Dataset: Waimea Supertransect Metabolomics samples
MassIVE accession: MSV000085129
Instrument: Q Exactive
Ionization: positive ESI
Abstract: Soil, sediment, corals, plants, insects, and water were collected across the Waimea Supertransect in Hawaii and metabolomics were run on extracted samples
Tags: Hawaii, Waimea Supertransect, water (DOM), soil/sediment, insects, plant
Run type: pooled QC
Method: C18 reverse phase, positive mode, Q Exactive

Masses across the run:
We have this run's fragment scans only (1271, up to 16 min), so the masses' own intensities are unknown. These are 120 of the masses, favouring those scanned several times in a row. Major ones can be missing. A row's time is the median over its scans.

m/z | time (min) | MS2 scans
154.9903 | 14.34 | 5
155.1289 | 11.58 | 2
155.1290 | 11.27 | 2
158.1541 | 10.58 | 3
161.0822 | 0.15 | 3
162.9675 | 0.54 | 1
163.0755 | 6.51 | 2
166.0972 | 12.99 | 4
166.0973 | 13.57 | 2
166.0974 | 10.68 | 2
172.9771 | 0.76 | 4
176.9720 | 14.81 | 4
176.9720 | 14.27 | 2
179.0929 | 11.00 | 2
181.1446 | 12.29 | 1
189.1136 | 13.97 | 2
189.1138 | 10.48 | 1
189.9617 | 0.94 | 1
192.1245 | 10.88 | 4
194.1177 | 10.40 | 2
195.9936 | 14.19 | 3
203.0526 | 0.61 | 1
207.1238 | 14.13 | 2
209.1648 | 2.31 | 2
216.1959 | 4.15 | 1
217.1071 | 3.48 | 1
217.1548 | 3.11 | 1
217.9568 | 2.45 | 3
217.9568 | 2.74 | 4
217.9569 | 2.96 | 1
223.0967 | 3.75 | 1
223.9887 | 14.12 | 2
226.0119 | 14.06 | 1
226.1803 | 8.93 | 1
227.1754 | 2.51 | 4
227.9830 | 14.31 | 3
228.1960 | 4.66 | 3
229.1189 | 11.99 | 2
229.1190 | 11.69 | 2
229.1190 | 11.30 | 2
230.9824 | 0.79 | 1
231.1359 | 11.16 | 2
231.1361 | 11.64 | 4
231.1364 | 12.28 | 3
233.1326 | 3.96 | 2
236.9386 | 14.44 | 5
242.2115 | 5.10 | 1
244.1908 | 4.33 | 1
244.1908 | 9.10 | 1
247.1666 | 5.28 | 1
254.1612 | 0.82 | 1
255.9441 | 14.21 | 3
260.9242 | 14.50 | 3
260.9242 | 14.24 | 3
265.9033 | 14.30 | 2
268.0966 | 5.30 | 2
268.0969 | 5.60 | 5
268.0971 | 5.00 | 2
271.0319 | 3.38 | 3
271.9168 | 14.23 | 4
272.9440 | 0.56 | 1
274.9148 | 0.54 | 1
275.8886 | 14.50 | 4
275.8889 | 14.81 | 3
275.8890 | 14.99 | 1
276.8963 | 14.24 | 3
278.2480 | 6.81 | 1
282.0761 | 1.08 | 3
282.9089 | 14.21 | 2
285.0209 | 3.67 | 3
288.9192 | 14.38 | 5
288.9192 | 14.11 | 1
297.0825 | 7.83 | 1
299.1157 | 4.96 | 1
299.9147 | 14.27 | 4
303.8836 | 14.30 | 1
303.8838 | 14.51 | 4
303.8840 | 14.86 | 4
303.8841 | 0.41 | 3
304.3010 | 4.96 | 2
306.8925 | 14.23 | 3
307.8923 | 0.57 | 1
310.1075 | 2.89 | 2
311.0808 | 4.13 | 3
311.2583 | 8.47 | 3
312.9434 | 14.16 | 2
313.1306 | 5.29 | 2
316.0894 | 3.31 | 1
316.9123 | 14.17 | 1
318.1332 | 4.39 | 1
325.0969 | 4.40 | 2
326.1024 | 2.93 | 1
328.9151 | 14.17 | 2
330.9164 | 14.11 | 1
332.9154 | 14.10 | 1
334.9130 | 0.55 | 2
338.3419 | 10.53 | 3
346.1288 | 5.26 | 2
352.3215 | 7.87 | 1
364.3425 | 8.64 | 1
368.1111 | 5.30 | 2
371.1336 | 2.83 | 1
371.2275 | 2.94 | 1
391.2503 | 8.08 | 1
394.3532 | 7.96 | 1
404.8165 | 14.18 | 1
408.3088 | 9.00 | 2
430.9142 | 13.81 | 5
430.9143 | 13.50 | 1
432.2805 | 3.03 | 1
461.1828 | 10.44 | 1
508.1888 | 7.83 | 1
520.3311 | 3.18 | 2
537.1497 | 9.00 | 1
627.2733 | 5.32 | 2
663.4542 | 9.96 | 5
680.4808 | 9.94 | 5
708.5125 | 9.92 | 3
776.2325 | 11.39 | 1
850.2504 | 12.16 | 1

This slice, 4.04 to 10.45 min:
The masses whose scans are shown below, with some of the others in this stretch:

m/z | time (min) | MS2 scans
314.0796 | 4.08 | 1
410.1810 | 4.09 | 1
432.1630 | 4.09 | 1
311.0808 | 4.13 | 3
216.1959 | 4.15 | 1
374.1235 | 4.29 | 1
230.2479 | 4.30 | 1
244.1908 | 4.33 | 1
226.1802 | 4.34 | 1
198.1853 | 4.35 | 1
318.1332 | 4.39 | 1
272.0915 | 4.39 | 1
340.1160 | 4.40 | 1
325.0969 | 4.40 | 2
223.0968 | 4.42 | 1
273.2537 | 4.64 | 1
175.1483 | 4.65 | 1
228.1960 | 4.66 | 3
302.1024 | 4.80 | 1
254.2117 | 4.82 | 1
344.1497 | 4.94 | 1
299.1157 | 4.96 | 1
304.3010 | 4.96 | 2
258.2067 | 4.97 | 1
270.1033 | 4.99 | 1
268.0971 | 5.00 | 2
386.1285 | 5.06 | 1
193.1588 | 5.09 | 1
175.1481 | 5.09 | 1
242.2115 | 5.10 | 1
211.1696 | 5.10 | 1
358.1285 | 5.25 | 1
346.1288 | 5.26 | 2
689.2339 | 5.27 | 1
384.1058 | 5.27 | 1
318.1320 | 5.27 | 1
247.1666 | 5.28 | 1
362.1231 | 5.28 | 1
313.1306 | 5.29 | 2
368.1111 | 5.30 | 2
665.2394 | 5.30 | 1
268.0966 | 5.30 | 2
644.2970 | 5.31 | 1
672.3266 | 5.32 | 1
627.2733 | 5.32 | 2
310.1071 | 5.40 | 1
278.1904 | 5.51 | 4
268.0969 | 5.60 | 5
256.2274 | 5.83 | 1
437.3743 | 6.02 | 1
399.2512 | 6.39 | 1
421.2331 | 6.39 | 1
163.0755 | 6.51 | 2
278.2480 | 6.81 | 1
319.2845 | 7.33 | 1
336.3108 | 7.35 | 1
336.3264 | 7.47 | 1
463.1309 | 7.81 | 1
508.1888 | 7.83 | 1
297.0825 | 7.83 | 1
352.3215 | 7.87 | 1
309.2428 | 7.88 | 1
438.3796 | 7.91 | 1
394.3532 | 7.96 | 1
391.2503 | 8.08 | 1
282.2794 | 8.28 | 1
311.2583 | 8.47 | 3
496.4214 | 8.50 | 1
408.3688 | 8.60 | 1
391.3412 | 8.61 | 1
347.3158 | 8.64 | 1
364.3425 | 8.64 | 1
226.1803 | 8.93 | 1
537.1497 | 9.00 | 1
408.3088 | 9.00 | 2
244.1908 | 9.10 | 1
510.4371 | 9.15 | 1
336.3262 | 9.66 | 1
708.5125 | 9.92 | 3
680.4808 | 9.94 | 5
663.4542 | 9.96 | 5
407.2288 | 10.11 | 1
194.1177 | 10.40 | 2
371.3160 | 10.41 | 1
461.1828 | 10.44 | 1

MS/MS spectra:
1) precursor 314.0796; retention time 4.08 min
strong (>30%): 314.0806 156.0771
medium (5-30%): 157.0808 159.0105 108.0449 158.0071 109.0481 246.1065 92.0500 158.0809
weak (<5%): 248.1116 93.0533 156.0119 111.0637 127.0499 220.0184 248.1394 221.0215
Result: Low-mass fragments fit 156.0771 C6H10N3O2+, 108.0449 C6H6NO+, 92.0500 C6H6N+. No formula scored well. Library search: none.

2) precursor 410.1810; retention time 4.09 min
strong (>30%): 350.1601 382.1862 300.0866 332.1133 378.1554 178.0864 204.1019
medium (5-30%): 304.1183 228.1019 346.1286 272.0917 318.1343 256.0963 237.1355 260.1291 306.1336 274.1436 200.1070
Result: Neutral losses: CO to 382.1862, CH4O to 378.1554, C2H4O2 to 350.1601. C20H28NO8+; most likely C20H27NO8 as [M+H]+. No structure assigned. Confidence 0.84.

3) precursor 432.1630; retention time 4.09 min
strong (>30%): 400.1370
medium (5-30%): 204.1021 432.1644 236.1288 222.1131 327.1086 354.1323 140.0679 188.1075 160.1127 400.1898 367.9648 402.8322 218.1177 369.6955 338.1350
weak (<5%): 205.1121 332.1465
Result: Comes out with scan 2, and the two masses fit one molecule, C20H27NO8, as [M+H]+ there and [M+Na]+ here. The ion is then C20H27NNaO8+.

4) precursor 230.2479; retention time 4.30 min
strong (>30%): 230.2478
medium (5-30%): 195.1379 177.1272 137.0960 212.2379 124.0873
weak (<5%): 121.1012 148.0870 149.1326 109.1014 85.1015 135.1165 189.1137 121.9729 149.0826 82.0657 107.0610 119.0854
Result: Neutral losses: H2O to 212.2379. Ion formula probably C14H32NO+.

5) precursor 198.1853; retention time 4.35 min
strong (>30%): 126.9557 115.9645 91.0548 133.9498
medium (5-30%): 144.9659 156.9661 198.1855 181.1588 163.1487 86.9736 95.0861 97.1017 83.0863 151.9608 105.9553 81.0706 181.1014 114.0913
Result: Neutral losses: NH3 to 181.1588, H2O + NH3 to 163.1487. Ion formula probably C12H24NO+. Some main peaks are unassigned, so the spectrum may be mixed.

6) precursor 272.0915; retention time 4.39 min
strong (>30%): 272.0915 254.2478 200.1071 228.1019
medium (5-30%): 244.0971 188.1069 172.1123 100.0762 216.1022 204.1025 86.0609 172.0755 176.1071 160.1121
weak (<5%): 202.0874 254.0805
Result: Neutral losses: CO to 244.0971, CO2 to 228.1019. Low-mass fragments fit 172.1123 C12H14N+, 100.0762 C5H10NO+, 86.0609 C4H8NO+. No formula scored well. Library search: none.

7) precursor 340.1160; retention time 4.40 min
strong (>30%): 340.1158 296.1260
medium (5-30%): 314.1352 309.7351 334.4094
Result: Neutral losses: CO2 to 296.1260. Ion formula probably C17H19NNaO5+. Confidence 0.81.

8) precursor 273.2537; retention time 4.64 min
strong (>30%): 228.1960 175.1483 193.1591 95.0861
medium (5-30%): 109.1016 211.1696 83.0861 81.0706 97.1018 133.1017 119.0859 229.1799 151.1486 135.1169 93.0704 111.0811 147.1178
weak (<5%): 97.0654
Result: Neutral losses: C2H7N to 228.1960. Low-mass fragments fit 97.1018 C7H13+, 83.0861 C6H11+. Candidate ion formulas, none certain: C15H33N2O2+, score 0.15. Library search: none.

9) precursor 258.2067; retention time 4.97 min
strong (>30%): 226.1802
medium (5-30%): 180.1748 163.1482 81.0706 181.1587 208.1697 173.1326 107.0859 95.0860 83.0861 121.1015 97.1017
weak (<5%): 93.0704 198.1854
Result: C14H28NO3+; most likely C14H27NO3 as [M+H]+. No structure assigned. Confidence 0.99. Likely class: Fatty Acyls.
Ranked candidates for C14H27NO3 [M+H]+:
  COC(=O)CCCCCCCCCCCC(N)=O (in silico): 0.09
  14-amino-14-oxotetradecanoic acid, NC(=O)CCCCCCCCCCCCC(=O)O (in silico): 0.03
  not listed: 0.88

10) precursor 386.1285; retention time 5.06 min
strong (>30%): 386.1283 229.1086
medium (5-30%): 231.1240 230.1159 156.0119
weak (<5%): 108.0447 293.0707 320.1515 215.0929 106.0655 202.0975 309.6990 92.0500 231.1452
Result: C18H20N5O3S+; most likely C18H19N5O3S as [M+H]+. No structure assigned. Confidence 0.98. Likely class: Benzene and substituted derivatives.
Ranked candidates for C18H19N5O3S [M+H]+:
  Nc1ccc(S(=O)(=O)Nc2nc3ccccc3nc2N2CCOCC2)cc1: 0.11
  not listed: 0.89

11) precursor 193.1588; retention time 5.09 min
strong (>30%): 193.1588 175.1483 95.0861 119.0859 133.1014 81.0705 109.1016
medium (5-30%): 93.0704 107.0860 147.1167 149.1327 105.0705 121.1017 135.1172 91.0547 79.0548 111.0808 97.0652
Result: Composition C13H21O+; not identified further. May be an in-source fragment. Confidence 1.00.

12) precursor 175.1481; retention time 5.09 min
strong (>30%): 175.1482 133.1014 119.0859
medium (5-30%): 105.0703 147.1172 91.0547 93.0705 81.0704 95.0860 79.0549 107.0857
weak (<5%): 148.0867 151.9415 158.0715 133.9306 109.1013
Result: Composition C13H19+; not identified further. May be an in-source fragment. Confidence 1.00.

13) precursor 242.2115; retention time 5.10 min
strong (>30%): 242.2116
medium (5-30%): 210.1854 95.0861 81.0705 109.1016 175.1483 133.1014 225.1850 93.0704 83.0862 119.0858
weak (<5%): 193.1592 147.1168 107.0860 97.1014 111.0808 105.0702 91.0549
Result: Composition C14H28NO2+; not identified further. Confidence 1.00.

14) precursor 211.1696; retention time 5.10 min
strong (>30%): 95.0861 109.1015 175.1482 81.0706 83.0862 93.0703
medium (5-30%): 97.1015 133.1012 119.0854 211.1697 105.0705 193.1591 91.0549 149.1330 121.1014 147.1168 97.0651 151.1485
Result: Neutral losses: H2O to 193.1591, 2 H2O to 175.1482, C2H4O2 to 151.1485. Likely the lipid FA 13:1;O (C13H24O3, [M+H-H2O]+). Confidence 0.72.

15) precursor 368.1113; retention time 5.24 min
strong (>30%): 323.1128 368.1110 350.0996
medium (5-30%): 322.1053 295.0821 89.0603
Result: Ion formula probably C18H19NNaO6+. Another ion of the same compound would help confirm this. Confidence 0.80.

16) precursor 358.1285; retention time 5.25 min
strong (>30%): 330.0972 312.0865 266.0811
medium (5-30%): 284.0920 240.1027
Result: C19H20NO6+; most likely C19H19NO6 as [M+H]+. No structure assigned. Confidence 0.87.
Ranked candidates for C19H19NO6 [M+H]+:
  CCOC(=O)c1cn2c(cc1=O)-c1cc3c(cc1CC2)OCC(O)CO3: 0.10
  not listed: 0.90

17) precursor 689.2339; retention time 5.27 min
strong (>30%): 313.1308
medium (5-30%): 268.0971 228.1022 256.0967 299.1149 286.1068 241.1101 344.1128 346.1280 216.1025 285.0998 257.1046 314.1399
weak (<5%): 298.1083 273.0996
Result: Candidate ion formulas, none certain: C36H37N2O12+, score 0.15. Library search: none.

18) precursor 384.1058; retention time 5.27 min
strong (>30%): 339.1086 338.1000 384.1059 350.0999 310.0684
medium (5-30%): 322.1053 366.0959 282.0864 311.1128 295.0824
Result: Neutral losses: H2O to 366.0959. Candidate ion formulas, none certain: C18H19NNaO7+, score 0.46; C13H23NO10P+, score 0.44. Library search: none.

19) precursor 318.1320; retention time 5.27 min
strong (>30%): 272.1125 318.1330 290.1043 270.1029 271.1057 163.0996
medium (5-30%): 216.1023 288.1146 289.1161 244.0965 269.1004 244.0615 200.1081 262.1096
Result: Ion formula probably C17H20NO5+. A better scan would help confirm this. Some main peaks are unassigned, so the spectrum may be mixed.

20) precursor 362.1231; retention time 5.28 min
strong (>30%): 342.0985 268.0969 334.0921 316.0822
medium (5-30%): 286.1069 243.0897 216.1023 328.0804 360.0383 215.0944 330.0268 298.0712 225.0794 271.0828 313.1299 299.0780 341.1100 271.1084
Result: Neutral losses: C2H4 to 334.0921, C2H6O to 316.0822. Ion formula probably C18H20NO7+. Confidence 0.55.

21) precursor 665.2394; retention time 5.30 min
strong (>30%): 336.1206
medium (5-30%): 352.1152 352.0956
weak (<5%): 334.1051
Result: Candidate ion formulas, none certain: C39H37O10+, score 0.42. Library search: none.

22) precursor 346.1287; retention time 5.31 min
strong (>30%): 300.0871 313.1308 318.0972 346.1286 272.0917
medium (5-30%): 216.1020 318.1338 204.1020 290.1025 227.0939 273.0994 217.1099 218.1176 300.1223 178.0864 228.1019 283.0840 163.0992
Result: Ion formula probably C18H20NO6+. Confidence 0.69.

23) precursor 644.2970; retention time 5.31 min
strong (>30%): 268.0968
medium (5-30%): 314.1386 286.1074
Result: [2M+NH4]+ of C18H19NO4, probably 2-[4-(Diethylamino)-2-hydroxybenzoyl]benzoic acid, CCN(CC)c1ccc(C(=O)c2ccccc2C(=O)O)c(O)c1. Another ion of the same compound would help confirm this. Confidence 0.73.

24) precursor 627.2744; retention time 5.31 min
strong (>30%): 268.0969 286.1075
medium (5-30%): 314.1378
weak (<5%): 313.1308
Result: Composition C36H39N2O8+; not identified further. Confidence 0.99. Likely class: Coumarins and derivatives.

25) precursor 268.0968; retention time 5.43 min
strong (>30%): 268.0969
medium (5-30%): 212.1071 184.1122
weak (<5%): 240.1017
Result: Composition C16H14NO3+; not identified further. Confidence 1.00.

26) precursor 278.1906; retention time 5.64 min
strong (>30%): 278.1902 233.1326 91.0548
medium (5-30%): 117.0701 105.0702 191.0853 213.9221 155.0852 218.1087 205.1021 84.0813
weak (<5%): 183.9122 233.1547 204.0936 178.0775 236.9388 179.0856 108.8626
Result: Composition C20H24N+; not identified further. Confidence 1.00. Likely class: Dibenzocycloheptenes.

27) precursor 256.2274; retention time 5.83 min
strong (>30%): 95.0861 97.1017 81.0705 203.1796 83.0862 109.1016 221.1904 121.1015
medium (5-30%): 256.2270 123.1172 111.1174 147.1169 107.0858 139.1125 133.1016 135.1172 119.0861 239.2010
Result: Composition C15H30NO2+; not identified further. Confidence 0.99.

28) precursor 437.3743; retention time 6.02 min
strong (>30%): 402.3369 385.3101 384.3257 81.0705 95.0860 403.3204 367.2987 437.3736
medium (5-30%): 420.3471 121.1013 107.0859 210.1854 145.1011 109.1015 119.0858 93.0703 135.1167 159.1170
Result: C26H49N2O3+ fits the precursor's mass; [M+H]+ of C26H48N2O3. Structure not assigned.

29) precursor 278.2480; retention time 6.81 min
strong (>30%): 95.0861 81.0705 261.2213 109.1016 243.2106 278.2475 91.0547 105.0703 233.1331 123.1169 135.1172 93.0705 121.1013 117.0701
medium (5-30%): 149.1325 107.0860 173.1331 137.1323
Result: Composition C18H32NO+; not identified further. Confidence 0.96.

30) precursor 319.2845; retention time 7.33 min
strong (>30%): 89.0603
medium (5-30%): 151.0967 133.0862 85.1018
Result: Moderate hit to Triethylene Glycol Monododecyl Ether, CCCCCCCCCCCCOCCOCCOCCO; C18H38O4 as [M+H]+. The formula is firmer than the structure. Branching and double-bond position are not determined by this spectrum.

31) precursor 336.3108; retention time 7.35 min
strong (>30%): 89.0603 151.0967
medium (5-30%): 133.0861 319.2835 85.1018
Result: Elutes with scan 30, and together they fit one molecule, C18H38O4, as [M+H]+ there and [M+NH4]+ here. [M+NH4]+ of C18H38O4; probably Triethylene Glycol Monododecyl Ether, CCCCCCCCCCCCOCCOCCOCCO or a near isomer. Confidence 0.72.

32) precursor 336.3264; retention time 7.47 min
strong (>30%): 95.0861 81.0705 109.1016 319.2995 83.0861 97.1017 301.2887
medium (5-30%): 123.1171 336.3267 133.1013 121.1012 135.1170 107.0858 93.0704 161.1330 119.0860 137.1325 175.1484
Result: Composition C22H42NO+; not identified further. Confidence 0.99.

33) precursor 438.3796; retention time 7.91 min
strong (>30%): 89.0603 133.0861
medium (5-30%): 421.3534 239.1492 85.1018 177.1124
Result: C23H52NO6+; most likely C23H48O6 as [M+NH4]+. No structure assigned. Confidence 0.97.

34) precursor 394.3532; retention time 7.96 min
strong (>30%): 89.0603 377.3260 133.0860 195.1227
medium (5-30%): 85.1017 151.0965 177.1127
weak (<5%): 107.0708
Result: C21H48NO5+; most likely C21H44O5 as [M+NH4]+. No structure assigned. Confidence 0.95.
Ranked candidates for C21H44O5 [M+NH4]+:
  2-[2-[2-(2-tridecoxyethoxy)ethoxy]ethoxy]ethanol, CCCCCCCCCCCCCOCCOCCOCCOCCO: 0.09
  2-[2-[2-(2-tridecan-7-yloxyethoxy)ethoxy]ethoxy]ethanol, CCCCCCC(CCCCCC)OCCOCCOCCOCCO: 0.06
  CCCCCCCCCCCC(C)OCCOCCOCCOCCO (in silico): 0.04
  not listed: 0.81

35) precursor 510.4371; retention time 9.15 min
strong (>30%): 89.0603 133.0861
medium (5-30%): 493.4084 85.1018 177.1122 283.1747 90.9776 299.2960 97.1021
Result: C27H60NO7+; most likely C27H56O7 as [M+NH4]+. No structure assigned. Confidence 0.97.
Ranked candidates for C27H56O7 [M+NH4]+:
  CCCCCCCCCCCCCCCOCCOCCOCCOCCOCCOCCO: 0.50
  not listed: 0.50

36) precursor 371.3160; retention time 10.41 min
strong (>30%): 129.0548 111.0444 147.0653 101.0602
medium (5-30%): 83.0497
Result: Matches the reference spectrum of Di(2-ethylhexyl) adipate. Formula C22H42O4, ion [M+H]+, structure CCCCC(CC)COC(=O)CCCCC(=O)OCC(CC)CCCC.

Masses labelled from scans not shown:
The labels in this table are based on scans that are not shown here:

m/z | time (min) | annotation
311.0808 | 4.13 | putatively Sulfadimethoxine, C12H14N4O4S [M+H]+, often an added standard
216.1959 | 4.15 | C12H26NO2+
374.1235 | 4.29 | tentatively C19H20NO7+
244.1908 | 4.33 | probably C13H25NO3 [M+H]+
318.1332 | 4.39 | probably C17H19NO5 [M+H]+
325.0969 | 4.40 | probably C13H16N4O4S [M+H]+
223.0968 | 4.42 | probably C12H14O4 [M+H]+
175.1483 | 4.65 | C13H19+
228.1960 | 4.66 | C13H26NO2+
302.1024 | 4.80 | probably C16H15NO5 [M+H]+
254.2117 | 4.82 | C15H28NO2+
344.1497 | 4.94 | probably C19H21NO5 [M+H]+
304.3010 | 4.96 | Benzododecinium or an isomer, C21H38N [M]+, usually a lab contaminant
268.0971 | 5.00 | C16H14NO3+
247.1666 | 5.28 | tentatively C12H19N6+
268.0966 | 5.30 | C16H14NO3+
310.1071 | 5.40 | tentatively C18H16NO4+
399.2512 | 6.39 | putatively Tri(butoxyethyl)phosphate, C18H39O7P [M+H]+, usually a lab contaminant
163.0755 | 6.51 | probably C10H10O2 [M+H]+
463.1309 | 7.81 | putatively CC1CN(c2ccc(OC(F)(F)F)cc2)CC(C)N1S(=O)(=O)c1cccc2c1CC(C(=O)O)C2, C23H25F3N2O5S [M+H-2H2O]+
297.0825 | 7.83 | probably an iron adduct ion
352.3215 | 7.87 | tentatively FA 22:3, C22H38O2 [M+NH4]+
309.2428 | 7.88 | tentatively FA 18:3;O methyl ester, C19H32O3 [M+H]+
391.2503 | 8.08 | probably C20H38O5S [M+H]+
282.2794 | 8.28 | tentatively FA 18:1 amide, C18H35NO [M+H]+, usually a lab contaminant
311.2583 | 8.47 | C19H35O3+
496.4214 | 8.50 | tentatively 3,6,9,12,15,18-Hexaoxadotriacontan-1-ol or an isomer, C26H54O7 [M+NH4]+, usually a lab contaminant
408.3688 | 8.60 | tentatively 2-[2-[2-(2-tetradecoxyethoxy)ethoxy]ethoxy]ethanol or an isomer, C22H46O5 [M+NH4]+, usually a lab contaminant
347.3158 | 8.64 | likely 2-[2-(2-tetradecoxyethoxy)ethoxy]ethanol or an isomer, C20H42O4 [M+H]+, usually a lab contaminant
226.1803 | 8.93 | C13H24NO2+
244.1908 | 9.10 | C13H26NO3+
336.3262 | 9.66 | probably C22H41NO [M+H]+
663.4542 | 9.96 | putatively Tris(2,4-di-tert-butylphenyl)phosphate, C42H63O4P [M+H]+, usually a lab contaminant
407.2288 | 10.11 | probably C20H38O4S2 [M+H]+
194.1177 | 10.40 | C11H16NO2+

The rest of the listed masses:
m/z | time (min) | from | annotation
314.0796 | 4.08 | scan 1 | not assigned
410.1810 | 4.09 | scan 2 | probably C20H27NO8 [M+H]+
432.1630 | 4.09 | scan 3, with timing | probably [M+Na]+ of the molecule that gives 410.1810 (C20H27NO8)
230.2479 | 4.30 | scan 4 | tentatively C14H32NO+
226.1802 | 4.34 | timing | probably [M+H-H2O]+ of the molecule that gives 244.1908 (C13H25NO3)
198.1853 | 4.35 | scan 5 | tentatively C12H24NO+ (the spectrum may be mixed)
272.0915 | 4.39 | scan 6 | not assigned
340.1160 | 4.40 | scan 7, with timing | probably [M+Na]+ of the molecule that gives 318.1332 (C17H19NO5)
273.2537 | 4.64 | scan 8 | not assigned
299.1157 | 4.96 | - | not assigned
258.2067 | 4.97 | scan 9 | probably C14H27NO3 [M+H]+
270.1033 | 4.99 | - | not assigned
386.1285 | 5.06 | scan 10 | probably C18H19N5O3S [M+H]+
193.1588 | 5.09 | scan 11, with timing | probably [M+H-2H2O]+ of the molecule that gives 211.1696 (likely FA 13:1;O)
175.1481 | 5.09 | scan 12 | C13H19+
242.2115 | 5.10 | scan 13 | C14H28NO2+
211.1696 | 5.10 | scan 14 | likely FA 13:1;O, C13H24O3 [M+H-H2O]+
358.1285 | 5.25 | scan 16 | probably C19H19NO6 [M+H]+
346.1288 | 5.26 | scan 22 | tentatively C18H20NO6+
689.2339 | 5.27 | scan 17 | not assigned
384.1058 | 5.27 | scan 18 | not assigned
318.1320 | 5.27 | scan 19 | tentatively C17H20NO5+ (the spectrum may be mixed)
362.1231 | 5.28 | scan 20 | tentatively C18H20NO7+
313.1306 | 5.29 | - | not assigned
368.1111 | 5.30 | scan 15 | tentatively C18H19NNaO6+
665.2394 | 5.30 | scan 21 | not assigned
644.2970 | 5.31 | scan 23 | likely 2-[4-(Diethylamino)-2-hydroxybenzoyl]benzoic acid, C18H19NO4 [2M+NH4]+, usually a lab contaminant
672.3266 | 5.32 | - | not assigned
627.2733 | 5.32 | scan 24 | C36H39N2O8+
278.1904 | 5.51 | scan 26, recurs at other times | C20H24N+ (perhaps background, or a peak's tail)
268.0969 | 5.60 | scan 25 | C16H14NO3+
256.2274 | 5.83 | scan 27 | C15H30NO2+
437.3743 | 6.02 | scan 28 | probably C26H48N2O3 [M+H]+
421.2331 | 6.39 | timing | probably [M+Na]+ of the molecule that gives 399.2512 (putatively Tri(butoxyethyl)phosphate), usually a lab contaminant
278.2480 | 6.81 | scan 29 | C18H32NO+
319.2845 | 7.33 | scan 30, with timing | probably [M+H]+ of the molecule that gives 336.3108 (likely Triethylene Glycol Monododecyl Ether or an isomer), usually a lab contaminant
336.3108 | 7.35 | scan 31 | likely Triethylene Glycol Monododecyl Ether or an isomer, C18H38O4 [M+NH4]+, usually a lab contaminant
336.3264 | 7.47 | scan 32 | C22H42NO+
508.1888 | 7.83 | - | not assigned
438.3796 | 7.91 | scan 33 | probably C23H48O6 [M+NH4]+
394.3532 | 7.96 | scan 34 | probably C21H44O5 [M+NH4]+
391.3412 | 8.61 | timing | probably [M+H]+ of the molecule that gives 408.3688 (C22H46O5), usually a lab contaminant
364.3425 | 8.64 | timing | probably [M+NH4]+ of the molecule that gives 347.3158 (likely 2-[2-(2-tetradecoxyethoxy)ethoxy]ethanol or an isomer), usually a lab contaminant
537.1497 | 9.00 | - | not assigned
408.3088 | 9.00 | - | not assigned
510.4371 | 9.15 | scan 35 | probably C27H56O7 [M+NH4]+
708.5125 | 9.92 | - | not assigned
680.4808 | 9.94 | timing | probably [M+NH4]+ of the molecule that gives 663.4542 (putatively Tris(2,4-di-tert-butylphenyl)phosphate), usually a lab contaminant
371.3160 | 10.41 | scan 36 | putatively Di(2-ethylhexyl) adipate, C22H42O4 [M+H]+, usually a lab contaminant
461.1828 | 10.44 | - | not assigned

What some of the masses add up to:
- At 4.09 min, 2 masses probably come from one molecule, C20H27NO8: 410.1810 [M+H]+ and 432.1630 [M+Na]+.
- At 4.33 min, 2 masses probably come from one molecule, C13H25NO3: 244.1908 [M+H]+ and 226.1802 [M+H-H2O]+.
- At 4.39 min, 2 masses probably come from one molecule, C17H19NO5: 318.1332 [M+H]+ and 340.1160 [M+Na]+.
- At 5.10 min, 2 masses probably come from one molecule, likely FA 13:1;O (C13H24O3): 211.1696 [M+H-H2O]+ and 193.1588 [M+H-2H2O]+.
- At 6.39 min, 2 masses probably come from one molecule, putatively Tri(butoxyethyl)phosphate (C18H39O7P), usually a lab contaminant: 399.2512 [M+H]+ and 421.2331 [M+Na]+.
- At 7.35 min, 2 masses probably come from one molecule, likely Triethylene Glycol Monododecyl Ether or an isomer (C18H38O4), usually a lab contaminant: 336.3108 [M+NH4]+ and 319.2845 [M+H]+.
- At 8.60 min, 2 masses probably come from one molecule, tentatively 2-[2-[2-(2-tetradecoxyethoxy)ethoxy]ethoxy]ethanol or an isomer (C22H46O5), usually a lab contaminant: 408.3688 [M+NH4]+ and 391.3412 [M+H]+.
- At 8.64 min, 2 masses probably come from one molecule, likely 2-[2-(2-tetradecoxyethoxy)ethoxy]ethanol or an isomer (C20H42O4), usually a lab contaminant: 347.3158 [M+H]+ and 364.3425 [M+NH4]+.
- At 9.96 min, 2 masses probably come from one molecule, putatively Tris(2,4-di-tert-butylphenyl)phosphate (C42H63O4P), usually a lab contaminant: 663.4542 [M+H]+ and 680.4808 [M+NH4]+.